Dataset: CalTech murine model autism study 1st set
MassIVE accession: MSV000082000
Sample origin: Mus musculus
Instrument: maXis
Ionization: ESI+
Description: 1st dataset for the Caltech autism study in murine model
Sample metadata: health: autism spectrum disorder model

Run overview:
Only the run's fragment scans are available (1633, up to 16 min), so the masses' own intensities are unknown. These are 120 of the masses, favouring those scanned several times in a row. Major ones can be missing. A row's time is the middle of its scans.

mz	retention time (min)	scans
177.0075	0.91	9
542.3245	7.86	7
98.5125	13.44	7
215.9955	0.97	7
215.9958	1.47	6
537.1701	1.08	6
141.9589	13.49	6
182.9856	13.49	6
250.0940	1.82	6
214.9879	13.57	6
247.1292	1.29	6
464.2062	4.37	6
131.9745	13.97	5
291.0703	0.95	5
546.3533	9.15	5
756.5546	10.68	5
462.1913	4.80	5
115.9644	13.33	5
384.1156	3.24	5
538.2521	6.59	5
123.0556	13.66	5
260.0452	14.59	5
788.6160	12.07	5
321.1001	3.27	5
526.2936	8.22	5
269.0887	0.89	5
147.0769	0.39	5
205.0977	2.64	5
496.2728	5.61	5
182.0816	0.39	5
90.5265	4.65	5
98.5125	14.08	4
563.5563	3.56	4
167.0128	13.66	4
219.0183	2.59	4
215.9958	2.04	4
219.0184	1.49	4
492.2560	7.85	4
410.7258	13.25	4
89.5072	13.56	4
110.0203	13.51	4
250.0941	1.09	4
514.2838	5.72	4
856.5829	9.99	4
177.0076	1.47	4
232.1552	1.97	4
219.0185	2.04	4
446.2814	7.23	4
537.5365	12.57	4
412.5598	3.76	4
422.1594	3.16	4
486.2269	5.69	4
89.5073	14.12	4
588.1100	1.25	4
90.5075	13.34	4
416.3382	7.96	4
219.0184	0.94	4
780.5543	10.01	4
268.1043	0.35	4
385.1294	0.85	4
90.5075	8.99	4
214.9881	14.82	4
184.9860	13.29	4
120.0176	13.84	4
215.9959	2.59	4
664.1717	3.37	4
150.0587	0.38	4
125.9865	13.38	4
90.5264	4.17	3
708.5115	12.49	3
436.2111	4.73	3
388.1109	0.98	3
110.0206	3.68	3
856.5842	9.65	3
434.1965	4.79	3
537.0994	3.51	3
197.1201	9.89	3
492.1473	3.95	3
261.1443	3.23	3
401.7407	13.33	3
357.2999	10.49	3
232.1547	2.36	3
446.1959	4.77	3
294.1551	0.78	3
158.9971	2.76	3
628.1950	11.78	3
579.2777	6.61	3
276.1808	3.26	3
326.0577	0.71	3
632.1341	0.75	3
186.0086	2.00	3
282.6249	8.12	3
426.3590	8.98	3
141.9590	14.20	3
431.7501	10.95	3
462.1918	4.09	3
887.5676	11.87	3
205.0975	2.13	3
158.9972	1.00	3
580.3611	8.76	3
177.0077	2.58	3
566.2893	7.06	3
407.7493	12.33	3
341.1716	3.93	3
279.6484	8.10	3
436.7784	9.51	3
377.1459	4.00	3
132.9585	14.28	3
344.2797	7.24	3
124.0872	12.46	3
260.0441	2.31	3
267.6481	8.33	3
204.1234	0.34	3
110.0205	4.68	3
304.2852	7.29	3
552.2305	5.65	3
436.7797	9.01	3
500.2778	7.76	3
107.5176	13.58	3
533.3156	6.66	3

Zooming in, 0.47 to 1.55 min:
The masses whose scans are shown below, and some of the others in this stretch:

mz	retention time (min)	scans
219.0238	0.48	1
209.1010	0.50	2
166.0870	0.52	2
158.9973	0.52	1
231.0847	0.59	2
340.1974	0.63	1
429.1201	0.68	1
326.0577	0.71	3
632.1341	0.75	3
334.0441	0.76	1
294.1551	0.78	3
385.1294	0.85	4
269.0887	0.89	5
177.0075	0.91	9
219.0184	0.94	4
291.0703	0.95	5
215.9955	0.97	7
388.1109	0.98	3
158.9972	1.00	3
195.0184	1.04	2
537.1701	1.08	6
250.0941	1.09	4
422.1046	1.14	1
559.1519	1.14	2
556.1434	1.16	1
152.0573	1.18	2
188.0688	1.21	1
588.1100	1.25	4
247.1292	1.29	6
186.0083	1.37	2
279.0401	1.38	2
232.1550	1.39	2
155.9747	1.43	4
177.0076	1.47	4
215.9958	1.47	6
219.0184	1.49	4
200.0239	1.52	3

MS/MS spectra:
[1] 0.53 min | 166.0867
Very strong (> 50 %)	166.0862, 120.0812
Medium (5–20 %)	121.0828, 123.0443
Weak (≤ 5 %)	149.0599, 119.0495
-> Phenylalanine, NC(Cc1ccccc1)C(=O)O; C9H11NO2, [M+H]+. No standard was run. Estimated probability 0.91. Likely class: Carboxylic acids and derivatives.
Ranked candidates for C9H11NO2 [M+H]+:
- Phenylalanine, NC(Cc1ccccc1)C(=O)O 0.91
- none of these 0.09
Assigned peaks:
- m/z 119.0495 C8H7O+ loss of CH5NO
- m/z 120.0812 C8H10N+ phenylalanine immonium
- m/z 123.0443 C7H7O2+ loss of C2H5N
- m/z 149.0599 C9H9O2+ loss of NH3
- m/z 166.0862 C9H12NO2+ precursor

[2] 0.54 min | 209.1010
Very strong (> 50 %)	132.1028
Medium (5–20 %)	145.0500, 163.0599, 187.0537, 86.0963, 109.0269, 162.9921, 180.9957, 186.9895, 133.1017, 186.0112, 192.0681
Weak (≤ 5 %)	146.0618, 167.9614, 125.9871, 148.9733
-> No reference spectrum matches. Formula: undetermined. Losses from the precursor: C2H6O to 163.0599. By mass alone: 133.1017 C10H13+, 86.0963 C5H12N+.

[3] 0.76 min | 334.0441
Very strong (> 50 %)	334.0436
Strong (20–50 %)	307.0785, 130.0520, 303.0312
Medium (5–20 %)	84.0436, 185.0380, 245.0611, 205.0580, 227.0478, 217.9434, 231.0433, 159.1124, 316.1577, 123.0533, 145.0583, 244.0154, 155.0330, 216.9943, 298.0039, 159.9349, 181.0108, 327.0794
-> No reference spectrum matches. Formula: undetermined. By mass alone: 84.0436 C4H6NO+. Commonly read as 84.0436 (glutamate or glutamine fragment), though other structures fit.

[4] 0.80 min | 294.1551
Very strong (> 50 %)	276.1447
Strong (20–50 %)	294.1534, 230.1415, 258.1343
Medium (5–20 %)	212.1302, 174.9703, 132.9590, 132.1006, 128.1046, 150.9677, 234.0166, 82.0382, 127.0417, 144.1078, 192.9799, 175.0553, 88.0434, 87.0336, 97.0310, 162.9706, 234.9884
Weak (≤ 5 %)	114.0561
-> C12H24NO7+; most likely C12H23NO7 as [M+H]+. No structure assigned. Estimated probability 0.78.
Assigned peaks:
- m/z 132.1006 C6H14NO2+ loss of C6H10O5
- m/z 258.1343 C12H20NO5+ loss of 2 H2O
- m/z 276.1447 C12H22NO6+ loss of H2O
- m/z 294.1534 C12H24NO7+ precursor

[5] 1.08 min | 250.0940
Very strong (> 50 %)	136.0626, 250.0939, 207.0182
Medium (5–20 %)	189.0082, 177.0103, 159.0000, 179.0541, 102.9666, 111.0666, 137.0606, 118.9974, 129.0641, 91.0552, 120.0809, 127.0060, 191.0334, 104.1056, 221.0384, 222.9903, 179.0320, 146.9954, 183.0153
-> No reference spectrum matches. Formula: undetermined. By mass alone: 120.0809 C8H10N+, 104.1056 C5H14NO+.

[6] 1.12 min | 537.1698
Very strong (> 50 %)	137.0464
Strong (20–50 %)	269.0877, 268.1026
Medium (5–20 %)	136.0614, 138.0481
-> The ion is C20H25N8O10+. Estimated probability 0.91. Likely class: Purine nucleosides.
Assigned peaks:
- m/z 136.0614 C5H6N5+

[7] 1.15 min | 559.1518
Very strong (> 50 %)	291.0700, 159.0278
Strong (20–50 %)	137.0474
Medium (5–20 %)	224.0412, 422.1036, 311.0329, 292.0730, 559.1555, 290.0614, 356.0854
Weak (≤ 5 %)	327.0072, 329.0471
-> The ion is C20H24N8NaO10+. Estimated probability 0.96. Likely class: Purine nucleosides.
Assigned peaks:
- m/z 137.0474 C7H7NO2+•

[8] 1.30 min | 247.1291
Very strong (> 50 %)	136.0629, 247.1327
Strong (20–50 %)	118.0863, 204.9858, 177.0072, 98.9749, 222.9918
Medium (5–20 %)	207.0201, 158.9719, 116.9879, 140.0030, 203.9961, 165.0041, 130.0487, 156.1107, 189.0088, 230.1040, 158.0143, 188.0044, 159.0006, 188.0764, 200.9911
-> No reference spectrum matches. Candidate ion formulas, none certain: C10H19N2O5+, score 0.19. Losses from the precursor: C5H7NO3 to 118.0863. By mass alone: 118.0863 C5H12NO2+.

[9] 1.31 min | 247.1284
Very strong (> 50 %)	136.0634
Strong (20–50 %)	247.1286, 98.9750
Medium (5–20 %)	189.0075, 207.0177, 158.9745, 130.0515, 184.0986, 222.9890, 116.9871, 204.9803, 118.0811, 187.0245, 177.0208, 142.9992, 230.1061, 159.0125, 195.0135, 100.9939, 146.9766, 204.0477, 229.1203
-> Tentative composition C10H19N2O5+. This spectrum alone may not be enough to confirm it.

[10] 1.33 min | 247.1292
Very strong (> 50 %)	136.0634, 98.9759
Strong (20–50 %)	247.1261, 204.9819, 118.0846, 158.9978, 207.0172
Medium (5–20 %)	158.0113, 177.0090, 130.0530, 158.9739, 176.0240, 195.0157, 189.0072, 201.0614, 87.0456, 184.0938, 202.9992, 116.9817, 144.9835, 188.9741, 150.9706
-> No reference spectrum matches. Formula: undetermined. By mass alone: 118.0846 C5H12NO2+.

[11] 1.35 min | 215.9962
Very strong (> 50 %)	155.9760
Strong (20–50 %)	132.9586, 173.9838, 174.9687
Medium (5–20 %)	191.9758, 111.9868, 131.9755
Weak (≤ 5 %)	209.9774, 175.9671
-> Reads as inorganic or metal-containing ion. Estimated probability 0.80.

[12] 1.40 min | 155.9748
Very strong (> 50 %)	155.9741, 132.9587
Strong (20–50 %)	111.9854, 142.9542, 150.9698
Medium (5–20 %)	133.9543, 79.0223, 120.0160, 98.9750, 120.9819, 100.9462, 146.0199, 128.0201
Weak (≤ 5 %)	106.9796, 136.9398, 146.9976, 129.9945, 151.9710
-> Reads as inorganic or metal-containing ion. Estimated probability 0.80.

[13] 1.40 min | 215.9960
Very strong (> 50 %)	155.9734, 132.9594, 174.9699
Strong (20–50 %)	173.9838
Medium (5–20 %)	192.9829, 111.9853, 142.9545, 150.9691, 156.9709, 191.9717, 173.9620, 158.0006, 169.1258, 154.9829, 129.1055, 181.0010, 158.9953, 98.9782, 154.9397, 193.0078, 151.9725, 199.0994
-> Reads as inorganic or metal-containing ion. Estimated probability 0.80.

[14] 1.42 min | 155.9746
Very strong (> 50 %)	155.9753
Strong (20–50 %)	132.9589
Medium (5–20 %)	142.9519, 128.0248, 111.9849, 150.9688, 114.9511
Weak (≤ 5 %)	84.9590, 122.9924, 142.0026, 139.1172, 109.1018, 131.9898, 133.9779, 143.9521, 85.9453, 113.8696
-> Reads as inorganic or metal-containing ion. A better scan would help confirm this. Estimated probability 0.78.

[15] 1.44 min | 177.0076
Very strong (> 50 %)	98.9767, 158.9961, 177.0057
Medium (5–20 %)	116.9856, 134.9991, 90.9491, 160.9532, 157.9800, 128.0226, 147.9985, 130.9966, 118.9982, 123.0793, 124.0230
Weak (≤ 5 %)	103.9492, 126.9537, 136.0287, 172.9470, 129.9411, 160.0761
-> Reads as inorganic or metal-containing ion. Estimated probability 0.80.

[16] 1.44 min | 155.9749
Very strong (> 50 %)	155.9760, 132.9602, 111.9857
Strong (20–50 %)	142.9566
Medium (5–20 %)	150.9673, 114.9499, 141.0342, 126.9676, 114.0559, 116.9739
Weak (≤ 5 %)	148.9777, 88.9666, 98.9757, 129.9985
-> Reads as inorganic or metal-containing ion. Estimated probability 0.80.

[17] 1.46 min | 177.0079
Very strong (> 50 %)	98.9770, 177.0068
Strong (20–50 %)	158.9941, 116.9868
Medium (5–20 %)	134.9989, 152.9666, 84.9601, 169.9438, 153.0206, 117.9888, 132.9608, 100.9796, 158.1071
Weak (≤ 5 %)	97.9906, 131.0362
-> Reads as inorganic or metal-containing ion. Estimated probability 0.80.

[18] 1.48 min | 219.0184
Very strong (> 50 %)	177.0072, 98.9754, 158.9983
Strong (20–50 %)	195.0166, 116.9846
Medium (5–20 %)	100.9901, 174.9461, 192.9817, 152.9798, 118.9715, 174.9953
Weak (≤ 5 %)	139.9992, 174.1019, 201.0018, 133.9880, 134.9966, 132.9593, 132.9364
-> Reads as metal adduct ion. Estimated probability 0.79.

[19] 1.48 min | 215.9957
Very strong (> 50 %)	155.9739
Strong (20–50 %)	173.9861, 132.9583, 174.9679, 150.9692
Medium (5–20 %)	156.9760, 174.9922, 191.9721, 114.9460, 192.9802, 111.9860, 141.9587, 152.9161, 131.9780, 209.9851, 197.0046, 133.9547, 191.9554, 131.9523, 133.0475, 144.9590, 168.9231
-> Reads as inorganic or metal-containing ion. Estimated probability 0.80.

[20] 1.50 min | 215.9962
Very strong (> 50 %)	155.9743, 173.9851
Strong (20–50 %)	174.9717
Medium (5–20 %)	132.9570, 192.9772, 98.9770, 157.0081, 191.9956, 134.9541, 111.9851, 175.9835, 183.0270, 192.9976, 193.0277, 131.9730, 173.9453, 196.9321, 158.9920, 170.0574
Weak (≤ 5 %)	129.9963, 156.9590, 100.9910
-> Tentative composition C7H6NO5S+. Estimated probability 0.74.
Assigned peaks:
- m/z 98.9770 C3HNOS+•
- m/z 111.9851 C4H2NOS+ loss of C3H4O4
- m/z 129.9963 C4H4NO2S+ loss of C3H2O3
- m/z 173.9851 C5H4NO4S+ loss of C2H2O

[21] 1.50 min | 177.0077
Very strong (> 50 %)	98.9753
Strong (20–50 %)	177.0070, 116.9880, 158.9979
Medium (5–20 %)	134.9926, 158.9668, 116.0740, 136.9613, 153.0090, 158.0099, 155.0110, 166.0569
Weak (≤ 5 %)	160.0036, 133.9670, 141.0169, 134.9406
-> Reads as inorganic or metal-containing ion. Estimated probability 0.80.

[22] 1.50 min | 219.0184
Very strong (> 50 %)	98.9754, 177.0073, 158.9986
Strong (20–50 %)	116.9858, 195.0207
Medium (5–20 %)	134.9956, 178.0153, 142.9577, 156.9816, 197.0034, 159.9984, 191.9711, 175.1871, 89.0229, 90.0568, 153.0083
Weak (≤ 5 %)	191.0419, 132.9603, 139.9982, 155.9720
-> Reads as metal adduct ion. Estimated probability 0.79.

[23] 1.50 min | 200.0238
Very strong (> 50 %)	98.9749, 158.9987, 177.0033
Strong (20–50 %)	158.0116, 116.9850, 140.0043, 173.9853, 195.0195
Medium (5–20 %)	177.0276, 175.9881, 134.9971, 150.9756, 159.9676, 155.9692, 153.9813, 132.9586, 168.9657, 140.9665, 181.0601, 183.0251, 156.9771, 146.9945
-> Reads as calcium adduct ion (CaC6H10NO4+). Estimated probability 0.97.

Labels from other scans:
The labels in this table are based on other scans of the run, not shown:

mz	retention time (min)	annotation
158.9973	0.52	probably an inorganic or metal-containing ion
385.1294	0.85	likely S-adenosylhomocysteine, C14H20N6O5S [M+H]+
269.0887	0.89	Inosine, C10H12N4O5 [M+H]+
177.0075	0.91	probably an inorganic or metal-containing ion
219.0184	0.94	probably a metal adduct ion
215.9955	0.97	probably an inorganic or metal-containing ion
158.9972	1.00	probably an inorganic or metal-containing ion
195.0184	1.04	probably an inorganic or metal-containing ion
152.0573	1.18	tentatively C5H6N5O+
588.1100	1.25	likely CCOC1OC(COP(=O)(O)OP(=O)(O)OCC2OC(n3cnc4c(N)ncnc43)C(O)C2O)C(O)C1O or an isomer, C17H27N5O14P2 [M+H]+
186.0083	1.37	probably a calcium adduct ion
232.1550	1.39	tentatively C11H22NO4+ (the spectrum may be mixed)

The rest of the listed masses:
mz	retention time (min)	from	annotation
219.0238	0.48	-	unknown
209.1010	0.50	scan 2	unknown
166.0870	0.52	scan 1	Phenylalanine, C9H11NO2 [M+H]+
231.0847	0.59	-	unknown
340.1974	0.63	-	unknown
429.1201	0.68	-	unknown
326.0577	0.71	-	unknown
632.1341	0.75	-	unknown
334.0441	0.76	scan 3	unknown
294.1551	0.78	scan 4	probably C12H23NO7 [M+H]+
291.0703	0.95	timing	probably [M+Na]+ of the molecule that gives 269.0887 (Inosine)
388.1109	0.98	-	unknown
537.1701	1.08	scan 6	C20H25N8O10+
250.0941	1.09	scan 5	unknown
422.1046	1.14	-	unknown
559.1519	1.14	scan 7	C20H24N8NaO10+
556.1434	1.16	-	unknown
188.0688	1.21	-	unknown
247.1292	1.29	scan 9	tentatively C10H19N2O5+
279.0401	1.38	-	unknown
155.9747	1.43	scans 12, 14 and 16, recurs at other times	probably an inorganic or metal-containing ion (perhaps background, or a peak's tail)
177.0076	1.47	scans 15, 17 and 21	probably an inorganic or metal-containing ion
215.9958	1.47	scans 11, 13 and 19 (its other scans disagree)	probably an inorganic or metal-containing ion
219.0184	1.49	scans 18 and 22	probably a metal adduct ion
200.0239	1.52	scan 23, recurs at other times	probably a calcium adduct ion (perhaps background, or a peak's tail)

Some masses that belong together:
- At 0.89 min, 2 masses probably come from one molecule, Inosine (C10H12N4O5): 269.0887 [M+H]+ and 291.0703 [M+Na]+.